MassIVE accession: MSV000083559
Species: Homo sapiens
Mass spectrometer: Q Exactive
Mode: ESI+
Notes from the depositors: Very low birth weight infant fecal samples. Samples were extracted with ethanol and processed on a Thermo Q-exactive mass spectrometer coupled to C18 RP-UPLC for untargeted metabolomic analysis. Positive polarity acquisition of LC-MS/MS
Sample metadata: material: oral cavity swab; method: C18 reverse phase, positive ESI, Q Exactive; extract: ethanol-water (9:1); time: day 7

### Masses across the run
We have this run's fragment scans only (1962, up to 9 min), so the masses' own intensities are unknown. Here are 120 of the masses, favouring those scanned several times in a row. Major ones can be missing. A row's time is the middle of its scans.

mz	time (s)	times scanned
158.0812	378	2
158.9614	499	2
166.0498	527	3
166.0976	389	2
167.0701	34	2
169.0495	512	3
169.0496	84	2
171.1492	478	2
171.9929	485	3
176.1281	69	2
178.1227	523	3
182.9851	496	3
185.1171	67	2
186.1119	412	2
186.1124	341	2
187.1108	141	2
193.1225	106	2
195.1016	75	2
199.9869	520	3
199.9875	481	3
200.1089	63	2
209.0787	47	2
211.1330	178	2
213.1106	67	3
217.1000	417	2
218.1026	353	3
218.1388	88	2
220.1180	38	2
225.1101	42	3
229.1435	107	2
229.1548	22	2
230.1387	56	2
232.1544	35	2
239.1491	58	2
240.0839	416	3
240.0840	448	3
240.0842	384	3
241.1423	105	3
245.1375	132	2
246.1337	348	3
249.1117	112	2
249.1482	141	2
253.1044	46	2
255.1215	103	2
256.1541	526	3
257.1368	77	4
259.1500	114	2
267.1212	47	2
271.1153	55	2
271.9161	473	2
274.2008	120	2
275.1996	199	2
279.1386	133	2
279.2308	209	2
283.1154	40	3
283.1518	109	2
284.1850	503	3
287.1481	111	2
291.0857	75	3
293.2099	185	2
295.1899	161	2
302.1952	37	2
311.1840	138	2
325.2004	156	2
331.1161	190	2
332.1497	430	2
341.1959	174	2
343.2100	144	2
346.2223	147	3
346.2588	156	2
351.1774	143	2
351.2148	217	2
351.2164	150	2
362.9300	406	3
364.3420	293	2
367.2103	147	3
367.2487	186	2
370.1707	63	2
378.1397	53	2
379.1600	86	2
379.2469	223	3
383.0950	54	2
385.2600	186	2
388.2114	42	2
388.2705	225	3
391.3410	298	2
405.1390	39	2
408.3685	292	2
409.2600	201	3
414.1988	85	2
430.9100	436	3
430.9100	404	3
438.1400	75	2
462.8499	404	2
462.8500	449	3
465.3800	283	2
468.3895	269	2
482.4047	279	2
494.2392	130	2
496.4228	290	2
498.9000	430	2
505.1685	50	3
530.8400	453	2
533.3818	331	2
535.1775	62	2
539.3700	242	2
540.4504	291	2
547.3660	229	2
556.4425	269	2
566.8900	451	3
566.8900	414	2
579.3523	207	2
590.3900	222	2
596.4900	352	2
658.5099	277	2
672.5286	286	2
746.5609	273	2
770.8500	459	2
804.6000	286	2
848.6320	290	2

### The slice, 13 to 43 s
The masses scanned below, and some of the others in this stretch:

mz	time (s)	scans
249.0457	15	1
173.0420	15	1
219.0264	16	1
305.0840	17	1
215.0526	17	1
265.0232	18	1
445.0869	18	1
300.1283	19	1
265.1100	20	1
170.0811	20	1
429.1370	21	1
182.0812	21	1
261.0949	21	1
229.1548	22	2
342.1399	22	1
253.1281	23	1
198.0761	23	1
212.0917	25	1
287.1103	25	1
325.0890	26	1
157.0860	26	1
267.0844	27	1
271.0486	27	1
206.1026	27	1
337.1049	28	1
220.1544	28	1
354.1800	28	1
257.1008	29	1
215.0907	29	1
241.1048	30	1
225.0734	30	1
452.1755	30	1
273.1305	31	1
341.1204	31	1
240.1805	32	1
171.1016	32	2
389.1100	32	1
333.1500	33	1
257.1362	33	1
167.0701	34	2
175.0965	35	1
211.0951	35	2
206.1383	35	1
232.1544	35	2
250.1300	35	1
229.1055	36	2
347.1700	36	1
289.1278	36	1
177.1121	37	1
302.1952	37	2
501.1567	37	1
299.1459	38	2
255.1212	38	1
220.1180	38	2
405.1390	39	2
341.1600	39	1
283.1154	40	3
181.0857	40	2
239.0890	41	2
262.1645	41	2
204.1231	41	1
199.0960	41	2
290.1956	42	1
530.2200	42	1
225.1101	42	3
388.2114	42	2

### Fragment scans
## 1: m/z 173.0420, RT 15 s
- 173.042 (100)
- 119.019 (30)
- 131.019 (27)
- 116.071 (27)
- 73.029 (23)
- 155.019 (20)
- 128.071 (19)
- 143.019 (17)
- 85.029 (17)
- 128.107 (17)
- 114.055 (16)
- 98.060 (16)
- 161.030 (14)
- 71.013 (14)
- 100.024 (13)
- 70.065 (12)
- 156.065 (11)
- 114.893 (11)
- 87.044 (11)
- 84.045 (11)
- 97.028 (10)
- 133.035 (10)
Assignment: By mass alone: 87.044 C4H7O2+, 73.029 C3H5O2+. No formula scored well. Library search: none.

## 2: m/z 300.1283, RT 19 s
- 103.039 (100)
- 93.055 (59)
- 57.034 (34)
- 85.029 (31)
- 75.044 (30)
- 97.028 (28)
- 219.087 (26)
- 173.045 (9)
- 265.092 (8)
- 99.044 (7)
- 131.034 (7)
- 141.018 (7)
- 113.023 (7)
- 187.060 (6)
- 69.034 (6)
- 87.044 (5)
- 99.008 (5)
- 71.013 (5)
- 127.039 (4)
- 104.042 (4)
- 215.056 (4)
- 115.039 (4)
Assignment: Likely formula C10H18O9 ([M+NH4]+, ion C10H22NO9+).

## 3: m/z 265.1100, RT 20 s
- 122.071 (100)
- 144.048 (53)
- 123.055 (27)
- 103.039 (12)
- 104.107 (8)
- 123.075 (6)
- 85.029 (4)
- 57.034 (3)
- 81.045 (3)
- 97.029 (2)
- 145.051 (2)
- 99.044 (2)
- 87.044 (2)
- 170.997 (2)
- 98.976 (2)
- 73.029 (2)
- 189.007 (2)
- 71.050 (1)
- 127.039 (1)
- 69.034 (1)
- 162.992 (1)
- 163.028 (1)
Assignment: Assigned product ions: 144.048 C6H10NOS+, 123.055 C6H7N2O+, 122.071 C6H8N3+. Ion formula C12H17N4OS+; adduct and structure open.

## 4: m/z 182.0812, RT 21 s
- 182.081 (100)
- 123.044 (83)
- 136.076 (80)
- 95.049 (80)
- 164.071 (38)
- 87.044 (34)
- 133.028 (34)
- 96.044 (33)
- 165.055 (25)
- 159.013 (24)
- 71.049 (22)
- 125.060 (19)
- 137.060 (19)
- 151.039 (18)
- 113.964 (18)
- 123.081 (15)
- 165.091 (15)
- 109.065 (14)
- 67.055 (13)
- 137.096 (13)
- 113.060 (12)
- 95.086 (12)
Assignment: Peaks explained: 164.071 C9H10NO2+, 136.076 C8H10NO+, 133.028 C8H5O2+, 123.044 C7H7O2+, 95.049 C6H7O+, 87.044 C4H7O2+. Likely formula C9H11NO3 ([M+H]+, ion C9H12NO3+).
Candidates for C9H11NO3 [M+H]+, with the chance of each: Tyrosine, NC(Cc1ccc(O)cc1)C(=O)O: 0.16; 3-methyl-2,4-dihydro-1,3-benzoxazine-2,4-diol, CN1C(O)Oc2ccccc2C1O: 0.07; other: 0.77

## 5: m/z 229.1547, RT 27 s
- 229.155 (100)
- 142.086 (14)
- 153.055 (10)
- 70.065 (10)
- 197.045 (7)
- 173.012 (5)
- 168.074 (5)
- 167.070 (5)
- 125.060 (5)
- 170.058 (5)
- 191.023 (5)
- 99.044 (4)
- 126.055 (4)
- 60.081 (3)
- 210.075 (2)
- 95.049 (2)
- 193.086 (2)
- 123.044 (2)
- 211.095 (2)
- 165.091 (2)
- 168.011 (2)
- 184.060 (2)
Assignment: Likely formula C11H20N2O3 ([M+H]+, ion C11H21N2O3+). A better scan would help confirm this.

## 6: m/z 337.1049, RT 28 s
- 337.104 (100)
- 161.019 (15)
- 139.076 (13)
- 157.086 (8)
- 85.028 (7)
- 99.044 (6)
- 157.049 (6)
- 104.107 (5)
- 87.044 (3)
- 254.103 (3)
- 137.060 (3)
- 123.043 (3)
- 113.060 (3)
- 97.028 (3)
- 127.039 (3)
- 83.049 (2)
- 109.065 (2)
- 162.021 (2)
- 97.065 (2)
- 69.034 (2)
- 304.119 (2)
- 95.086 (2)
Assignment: Ion formula probably C18H18NaO5+. A better scan would help confirm this.

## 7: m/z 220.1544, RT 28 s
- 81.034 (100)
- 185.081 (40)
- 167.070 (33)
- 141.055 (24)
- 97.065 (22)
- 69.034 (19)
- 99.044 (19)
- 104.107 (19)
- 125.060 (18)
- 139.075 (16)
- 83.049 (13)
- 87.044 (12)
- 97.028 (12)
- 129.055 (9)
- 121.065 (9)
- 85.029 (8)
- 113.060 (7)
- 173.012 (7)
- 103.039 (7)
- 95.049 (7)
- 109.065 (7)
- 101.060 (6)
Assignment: Assigned ions: 99.044 C5H7O2+, 97.065 C6H9O+, 81.034 C5H5O+, 69.034 C4H5O+. Ion formula probably C10H22NO4+.

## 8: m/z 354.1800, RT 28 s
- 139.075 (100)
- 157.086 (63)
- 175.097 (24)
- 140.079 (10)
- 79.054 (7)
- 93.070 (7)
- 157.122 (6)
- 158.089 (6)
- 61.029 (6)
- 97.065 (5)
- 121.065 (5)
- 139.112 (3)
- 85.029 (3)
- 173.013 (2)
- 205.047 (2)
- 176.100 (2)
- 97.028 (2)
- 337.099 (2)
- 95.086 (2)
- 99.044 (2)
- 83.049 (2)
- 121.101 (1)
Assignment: By mass alone: 93.070 C7H9+, 79.054 C6H7+, 61.029 C2H5O2+. No formula scored well. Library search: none.

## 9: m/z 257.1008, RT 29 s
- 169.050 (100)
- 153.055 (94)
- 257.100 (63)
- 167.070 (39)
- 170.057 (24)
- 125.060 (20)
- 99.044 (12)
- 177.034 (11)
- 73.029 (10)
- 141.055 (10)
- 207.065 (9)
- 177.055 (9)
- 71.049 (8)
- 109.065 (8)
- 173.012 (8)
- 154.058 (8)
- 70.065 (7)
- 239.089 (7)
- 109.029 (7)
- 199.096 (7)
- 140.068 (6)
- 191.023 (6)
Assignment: Mass differences fit C5H8O4 to 125.060. Fragments: 169.050 C8H9O4+, 167.070 C9H11O3+, 153.055 C8H9O3+. Ion formula probably C12H17O6+.

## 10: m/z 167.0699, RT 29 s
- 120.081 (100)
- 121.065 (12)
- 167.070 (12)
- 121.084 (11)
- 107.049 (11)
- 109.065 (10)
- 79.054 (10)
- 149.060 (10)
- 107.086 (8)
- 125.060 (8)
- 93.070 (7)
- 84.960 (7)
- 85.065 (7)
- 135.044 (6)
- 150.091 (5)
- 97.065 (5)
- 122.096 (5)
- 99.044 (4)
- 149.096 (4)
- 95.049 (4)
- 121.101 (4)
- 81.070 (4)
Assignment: Mass differences fit CH2O2 to 121.065, C2H4O2 to 107.049. By mass alone: 107.086 C8H11+, 93.070 C7H9+, 79.054 C6H7+. No formula scored well. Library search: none.

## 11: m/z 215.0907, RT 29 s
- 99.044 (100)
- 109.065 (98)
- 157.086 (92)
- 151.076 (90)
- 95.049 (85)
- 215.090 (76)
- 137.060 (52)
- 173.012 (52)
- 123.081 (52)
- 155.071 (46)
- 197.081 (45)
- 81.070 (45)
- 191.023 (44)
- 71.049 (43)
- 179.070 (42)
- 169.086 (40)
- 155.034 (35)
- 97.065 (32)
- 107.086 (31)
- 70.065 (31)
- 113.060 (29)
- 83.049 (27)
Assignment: Mass differences fit H2O to 197.081, 2 H2O to 179.070, C2H4O2 to 155.071, CH2O2 + H2O to 151.076. By mass alone: 107.086 C8H11+, 81.070 C6H9+, 71.049 C4H7O+, 70.065 C4H8N+. Often a marker: 70.065 (proline immonium); isomers are possible. No formula scored well. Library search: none.

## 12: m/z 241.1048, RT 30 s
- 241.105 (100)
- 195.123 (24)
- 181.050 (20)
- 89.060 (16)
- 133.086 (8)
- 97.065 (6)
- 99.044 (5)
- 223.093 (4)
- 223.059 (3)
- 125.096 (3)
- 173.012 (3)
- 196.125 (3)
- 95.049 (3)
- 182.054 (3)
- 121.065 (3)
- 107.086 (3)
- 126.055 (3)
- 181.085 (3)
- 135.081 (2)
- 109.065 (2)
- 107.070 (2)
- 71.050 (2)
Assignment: Mass differences fit H2O to 223.093, C2H4O2 to 181.085. Ion formula probably C10H18NaO5+. This ion alone may not settle the call.

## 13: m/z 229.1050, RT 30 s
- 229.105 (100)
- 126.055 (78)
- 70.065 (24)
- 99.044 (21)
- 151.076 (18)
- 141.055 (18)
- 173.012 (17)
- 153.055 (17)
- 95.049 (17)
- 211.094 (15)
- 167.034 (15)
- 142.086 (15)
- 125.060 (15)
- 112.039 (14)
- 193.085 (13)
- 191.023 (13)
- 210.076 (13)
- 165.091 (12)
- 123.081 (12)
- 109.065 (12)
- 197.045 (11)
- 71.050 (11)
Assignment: Mass differences fit H2O to 211.094. By mass alone: 153.055 C8H9O3+, 71.050 C4H7O+, 70.065 C4H8N+. Often a marker: 70.065 (proline immonium); isomers are possible. No formula scored well. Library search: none.

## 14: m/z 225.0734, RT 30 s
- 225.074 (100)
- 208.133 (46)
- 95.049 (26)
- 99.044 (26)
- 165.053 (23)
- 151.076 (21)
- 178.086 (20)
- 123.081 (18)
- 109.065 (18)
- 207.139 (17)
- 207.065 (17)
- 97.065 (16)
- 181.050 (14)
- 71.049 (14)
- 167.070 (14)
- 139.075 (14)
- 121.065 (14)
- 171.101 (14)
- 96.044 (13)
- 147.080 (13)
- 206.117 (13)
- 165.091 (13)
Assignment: Mass differences fit C2H4O2 to 165.053. Fragments: 151.076 C9H11O2+, 109.065 C7H9O+, 99.044 C5H7O2+, 97.065 C6H9O+, 95.049 C6H7O+, 71.049 C4H7O+. Likely formula C9H14O5 ([M+Na]+, ion C9H14NaO5+).

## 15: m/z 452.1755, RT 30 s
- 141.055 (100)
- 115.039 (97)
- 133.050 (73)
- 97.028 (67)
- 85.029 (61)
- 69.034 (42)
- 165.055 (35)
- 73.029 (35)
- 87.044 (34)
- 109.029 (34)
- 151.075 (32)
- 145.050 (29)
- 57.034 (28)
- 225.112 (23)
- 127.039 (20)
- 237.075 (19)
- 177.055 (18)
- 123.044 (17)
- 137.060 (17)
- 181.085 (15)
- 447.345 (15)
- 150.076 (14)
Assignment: Peaks explained: 141.055 C7H9O3+, 133.050 C5H9O4+, 115.039 C5H7O3+, 97.028 C5H5O2+. [M+NH4]+ of C18H26O12; a weak lead is COc1cc(OC2OC(COC3OCC(O)(CO)C3O)C(O)C(O)C2O)ccc1O or something close to it.
Candidates for C18H26O12 [M+NH4]+, with the chance of each: COc1cc(OC2OC(COC3OCC(O)(CO)C3O)C(O)C(O)C2O)ccc1O: 0.32; COc1cc(OC2OC(CO)C(O)C(O)C2OC2OCC(O)(CO)C2O)ccc1O: 0.05; other: 0.63

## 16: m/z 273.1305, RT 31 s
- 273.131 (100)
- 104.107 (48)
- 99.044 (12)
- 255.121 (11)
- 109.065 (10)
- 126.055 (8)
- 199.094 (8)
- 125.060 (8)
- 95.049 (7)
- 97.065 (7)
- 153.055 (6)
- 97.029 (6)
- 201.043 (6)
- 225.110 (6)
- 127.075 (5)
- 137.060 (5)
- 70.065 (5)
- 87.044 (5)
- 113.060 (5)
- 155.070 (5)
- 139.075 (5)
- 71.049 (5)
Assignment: Mass differences fit H2O to 255.121. By mass alone: 104.107 C5H14NO+, 87.044 C4H7O2+, 70.065 C4H8N+. Often a marker: 104.107 (choline); isomers are possible. No formula scored well. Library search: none.

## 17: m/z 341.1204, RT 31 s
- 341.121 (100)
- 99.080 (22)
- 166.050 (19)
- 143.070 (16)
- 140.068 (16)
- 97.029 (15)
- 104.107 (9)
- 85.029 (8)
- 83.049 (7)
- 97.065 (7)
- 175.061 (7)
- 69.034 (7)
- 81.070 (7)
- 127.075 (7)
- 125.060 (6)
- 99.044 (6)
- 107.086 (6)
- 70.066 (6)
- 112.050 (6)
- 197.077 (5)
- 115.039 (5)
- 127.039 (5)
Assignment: By mass alone: 107.086 C8H11+, 104.107 C5H14NO+, 85.029 C4H5O2+, 81.070 C6H9+, 69.034 C4H5O+. Often a marker: 104.107 (choline); isomers are possible. Ranked ion formulas (unconfirmed): C12H17N6O6+, score 0.20. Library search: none.

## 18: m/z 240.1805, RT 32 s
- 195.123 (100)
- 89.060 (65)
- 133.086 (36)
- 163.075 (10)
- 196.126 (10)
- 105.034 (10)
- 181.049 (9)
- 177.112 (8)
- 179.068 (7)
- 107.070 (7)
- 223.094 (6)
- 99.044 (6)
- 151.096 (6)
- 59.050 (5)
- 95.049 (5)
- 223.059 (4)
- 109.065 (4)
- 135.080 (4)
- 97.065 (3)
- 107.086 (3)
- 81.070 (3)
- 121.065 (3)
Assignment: Mass differences fit C2H7N to 195.123. Assigned ions: 195.123 C8H19O5+, 177.112 C8H17O4+, 107.070 C4H11O3+, 89.060 C4H9O2+. [M+NH4]+ of C10H22O5; best candidate, uncertain: 3,6,9,12-Tetraoxatetradecan-1-ol, CCOCCOCCOCCOCCO.
Candidates for C10H22O5 [M+NH4]+, with the chance of each: 3,6,9,12-Tetraoxatetradecan-1-ol, CCOCCOCCOCCOCCO: 0.70; other: 0.30

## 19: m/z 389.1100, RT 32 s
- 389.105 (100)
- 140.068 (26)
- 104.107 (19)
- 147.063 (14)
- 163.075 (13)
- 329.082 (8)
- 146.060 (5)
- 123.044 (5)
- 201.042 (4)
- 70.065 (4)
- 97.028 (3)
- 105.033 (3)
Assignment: By mass alone: 104.107 C5H14NO+, 70.065 C4H8N+. Often a marker: 104.107 (choline); isomers are possible. Ranked ion formulas (unconfirmed): C17H17N4O7+, score 0.14. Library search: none.

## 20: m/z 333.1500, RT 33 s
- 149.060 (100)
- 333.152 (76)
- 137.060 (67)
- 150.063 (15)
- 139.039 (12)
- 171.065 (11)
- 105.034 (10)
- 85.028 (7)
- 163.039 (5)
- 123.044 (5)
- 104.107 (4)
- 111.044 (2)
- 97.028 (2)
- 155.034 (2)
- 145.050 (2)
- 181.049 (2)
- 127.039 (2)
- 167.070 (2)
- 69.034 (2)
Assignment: By mass alone: 85.028 C4H5O2+. Ranked ion formulas (unconfirmed): C10H25N2O10+, score 0.08. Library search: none.

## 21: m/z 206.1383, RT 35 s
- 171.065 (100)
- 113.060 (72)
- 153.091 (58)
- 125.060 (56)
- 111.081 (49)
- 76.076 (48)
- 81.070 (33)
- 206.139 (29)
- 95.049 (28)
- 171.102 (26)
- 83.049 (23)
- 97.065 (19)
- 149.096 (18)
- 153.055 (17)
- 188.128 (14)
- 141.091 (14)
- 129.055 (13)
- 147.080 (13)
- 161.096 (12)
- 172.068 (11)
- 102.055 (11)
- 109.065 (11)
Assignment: Mass differences fit H2O to 188.128, H2O + NH3 to 171.102. Peaks explained: 153.091 C9H13O2+, 125.060 C7H9O2+, 113.060 C6H9O2+, 111.081 C7H11O+, 95.049 C6H7O+, 81.070 C6H9+. Ion formula probably C9H20NO4+.

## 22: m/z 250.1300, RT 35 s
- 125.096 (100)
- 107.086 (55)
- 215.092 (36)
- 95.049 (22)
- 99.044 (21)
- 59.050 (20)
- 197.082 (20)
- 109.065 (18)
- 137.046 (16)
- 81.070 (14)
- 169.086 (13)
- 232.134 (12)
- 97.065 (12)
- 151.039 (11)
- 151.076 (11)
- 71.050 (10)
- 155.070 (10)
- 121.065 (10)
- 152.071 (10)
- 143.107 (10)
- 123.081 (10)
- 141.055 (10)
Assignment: Ion formula probably C10H20NO6+.

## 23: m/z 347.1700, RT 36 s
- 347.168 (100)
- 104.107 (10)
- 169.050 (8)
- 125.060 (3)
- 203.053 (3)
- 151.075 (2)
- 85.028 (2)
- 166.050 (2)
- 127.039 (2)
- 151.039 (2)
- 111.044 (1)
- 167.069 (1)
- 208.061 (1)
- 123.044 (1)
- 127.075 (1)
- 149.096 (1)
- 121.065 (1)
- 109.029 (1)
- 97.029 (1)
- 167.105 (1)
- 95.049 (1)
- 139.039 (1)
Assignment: By mass alone: 109.029 C6H5O2+, 104.107 C5H14NO+, 97.029 C5H5O2+, 85.028 C4H5O2+. Often a marker: 104.107 (choline); isomers are possible. No formula scored well. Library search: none.

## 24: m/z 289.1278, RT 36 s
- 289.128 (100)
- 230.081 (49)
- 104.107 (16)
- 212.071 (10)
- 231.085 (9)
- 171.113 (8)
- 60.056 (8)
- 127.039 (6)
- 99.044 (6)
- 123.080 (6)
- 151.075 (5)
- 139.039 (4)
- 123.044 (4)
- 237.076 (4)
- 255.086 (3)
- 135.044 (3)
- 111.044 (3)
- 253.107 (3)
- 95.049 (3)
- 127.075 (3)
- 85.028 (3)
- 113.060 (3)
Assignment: Ion formula probably C14H17N4O3+. A better scan would help confirm this.

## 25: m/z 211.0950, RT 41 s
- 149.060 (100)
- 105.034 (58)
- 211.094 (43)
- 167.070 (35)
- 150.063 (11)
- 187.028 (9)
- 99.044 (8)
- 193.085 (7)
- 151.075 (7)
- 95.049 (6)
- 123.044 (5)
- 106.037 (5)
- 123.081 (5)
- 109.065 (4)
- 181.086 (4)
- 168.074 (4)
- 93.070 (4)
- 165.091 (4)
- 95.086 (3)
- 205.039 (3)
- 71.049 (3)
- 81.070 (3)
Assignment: Peaks explained: 149.060 C9H9O2+, 105.034 C7H5O+. [M+H]+ of C11H14O4; a weak lead is 2-(2-Hydroxyethoxy)ethyl benzoate, O=C(OCCOCCO)c1ccccc1 or something close to it.
Candidates for C11H14O4 [M+H]+, with the chance of each: 2-(2-Hydroxyethoxy)ethyl benzoate, O=C(OCCOCCO)c1ccccc1: 0.41; other: 0.59

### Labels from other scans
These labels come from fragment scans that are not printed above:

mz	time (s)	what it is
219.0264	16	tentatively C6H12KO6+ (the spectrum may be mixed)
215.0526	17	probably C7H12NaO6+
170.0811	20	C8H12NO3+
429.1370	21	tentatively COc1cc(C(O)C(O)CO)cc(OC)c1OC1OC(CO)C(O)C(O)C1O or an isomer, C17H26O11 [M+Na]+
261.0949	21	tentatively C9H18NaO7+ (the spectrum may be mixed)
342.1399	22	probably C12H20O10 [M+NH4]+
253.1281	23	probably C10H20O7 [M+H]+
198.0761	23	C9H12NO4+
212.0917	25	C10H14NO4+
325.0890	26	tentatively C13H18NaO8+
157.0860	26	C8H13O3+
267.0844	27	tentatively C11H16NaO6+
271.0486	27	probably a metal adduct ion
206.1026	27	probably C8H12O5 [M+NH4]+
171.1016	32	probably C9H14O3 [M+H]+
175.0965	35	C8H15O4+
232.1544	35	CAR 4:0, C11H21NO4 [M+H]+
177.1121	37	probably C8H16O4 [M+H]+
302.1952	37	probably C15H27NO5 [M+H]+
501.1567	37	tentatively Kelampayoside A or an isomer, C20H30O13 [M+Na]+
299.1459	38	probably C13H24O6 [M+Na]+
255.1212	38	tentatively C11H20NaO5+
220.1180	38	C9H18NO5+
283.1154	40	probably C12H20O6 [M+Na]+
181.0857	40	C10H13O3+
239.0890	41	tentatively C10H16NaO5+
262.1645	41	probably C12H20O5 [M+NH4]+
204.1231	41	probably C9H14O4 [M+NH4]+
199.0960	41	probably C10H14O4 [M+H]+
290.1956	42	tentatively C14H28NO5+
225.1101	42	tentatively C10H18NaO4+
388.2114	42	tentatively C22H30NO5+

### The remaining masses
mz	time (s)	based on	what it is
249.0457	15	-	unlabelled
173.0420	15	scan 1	unlabelled
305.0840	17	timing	probably [M+Na]+ of the molecule that gives 300.1283 (C10H18O9)
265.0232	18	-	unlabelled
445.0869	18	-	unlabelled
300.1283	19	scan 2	probably C10H18O9 [M+NH4]+
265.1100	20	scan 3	C12H17N4OS+
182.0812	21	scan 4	probably C9H11NO3 [M+H]+
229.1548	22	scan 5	probably C11H20N2O3 [M+H]+
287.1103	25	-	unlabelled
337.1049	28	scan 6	tentatively C18H18NaO5+
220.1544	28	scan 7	tentatively C10H22NO4+
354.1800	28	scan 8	unlabelled
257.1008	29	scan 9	tentatively C12H17O6+
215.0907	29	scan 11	unlabelled
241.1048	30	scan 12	tentatively C10H18NaO5+
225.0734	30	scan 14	probably C9H14O5 [M+Na]+
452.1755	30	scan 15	tentatively COc1cc(OC2OC(COC3OCC(O)(CO)C3O)C(O)C(O)C2O)ccc1O or an isomer, C18H26O12 [M+NH4]+
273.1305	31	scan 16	unlabelled
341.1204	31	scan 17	unlabelled
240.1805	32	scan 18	tentatively 3,6,9,12-Tetraoxatetradecan-1-ol, C10H22O5 [M+NH4]+, usually a lab contaminant
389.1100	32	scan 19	unlabelled
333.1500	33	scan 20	unlabelled
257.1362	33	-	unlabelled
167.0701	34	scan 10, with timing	probably [M+H-2H2O]+ of the molecule that gives 225.0734 (C9H14O5)
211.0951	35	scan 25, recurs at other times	tentatively 2-(2-Hydroxyethoxy)ethyl benzoate or an isomer, C11H14O4 [M+H]+, usually a lab contaminant (perhaps background, or a peak's tail)
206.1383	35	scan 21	tentatively C9H20NO4+
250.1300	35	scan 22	tentatively C10H20NO6+
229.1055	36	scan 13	unlabelled
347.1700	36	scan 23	unlabelled
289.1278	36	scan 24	tentatively C14H17N4O3+
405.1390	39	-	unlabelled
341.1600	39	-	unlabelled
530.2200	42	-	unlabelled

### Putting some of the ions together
- At 19 s, 2 masses probably come from one molecule, C10H18O9: 300.1283 [M+NH4]+ and 305.0840 [M+Na]+.
- At 30 s, 2 masses probably come from one molecule, C9H14O5: 225.0734 [M+Na]+ and 167.0701 [M+H-2H2O]+.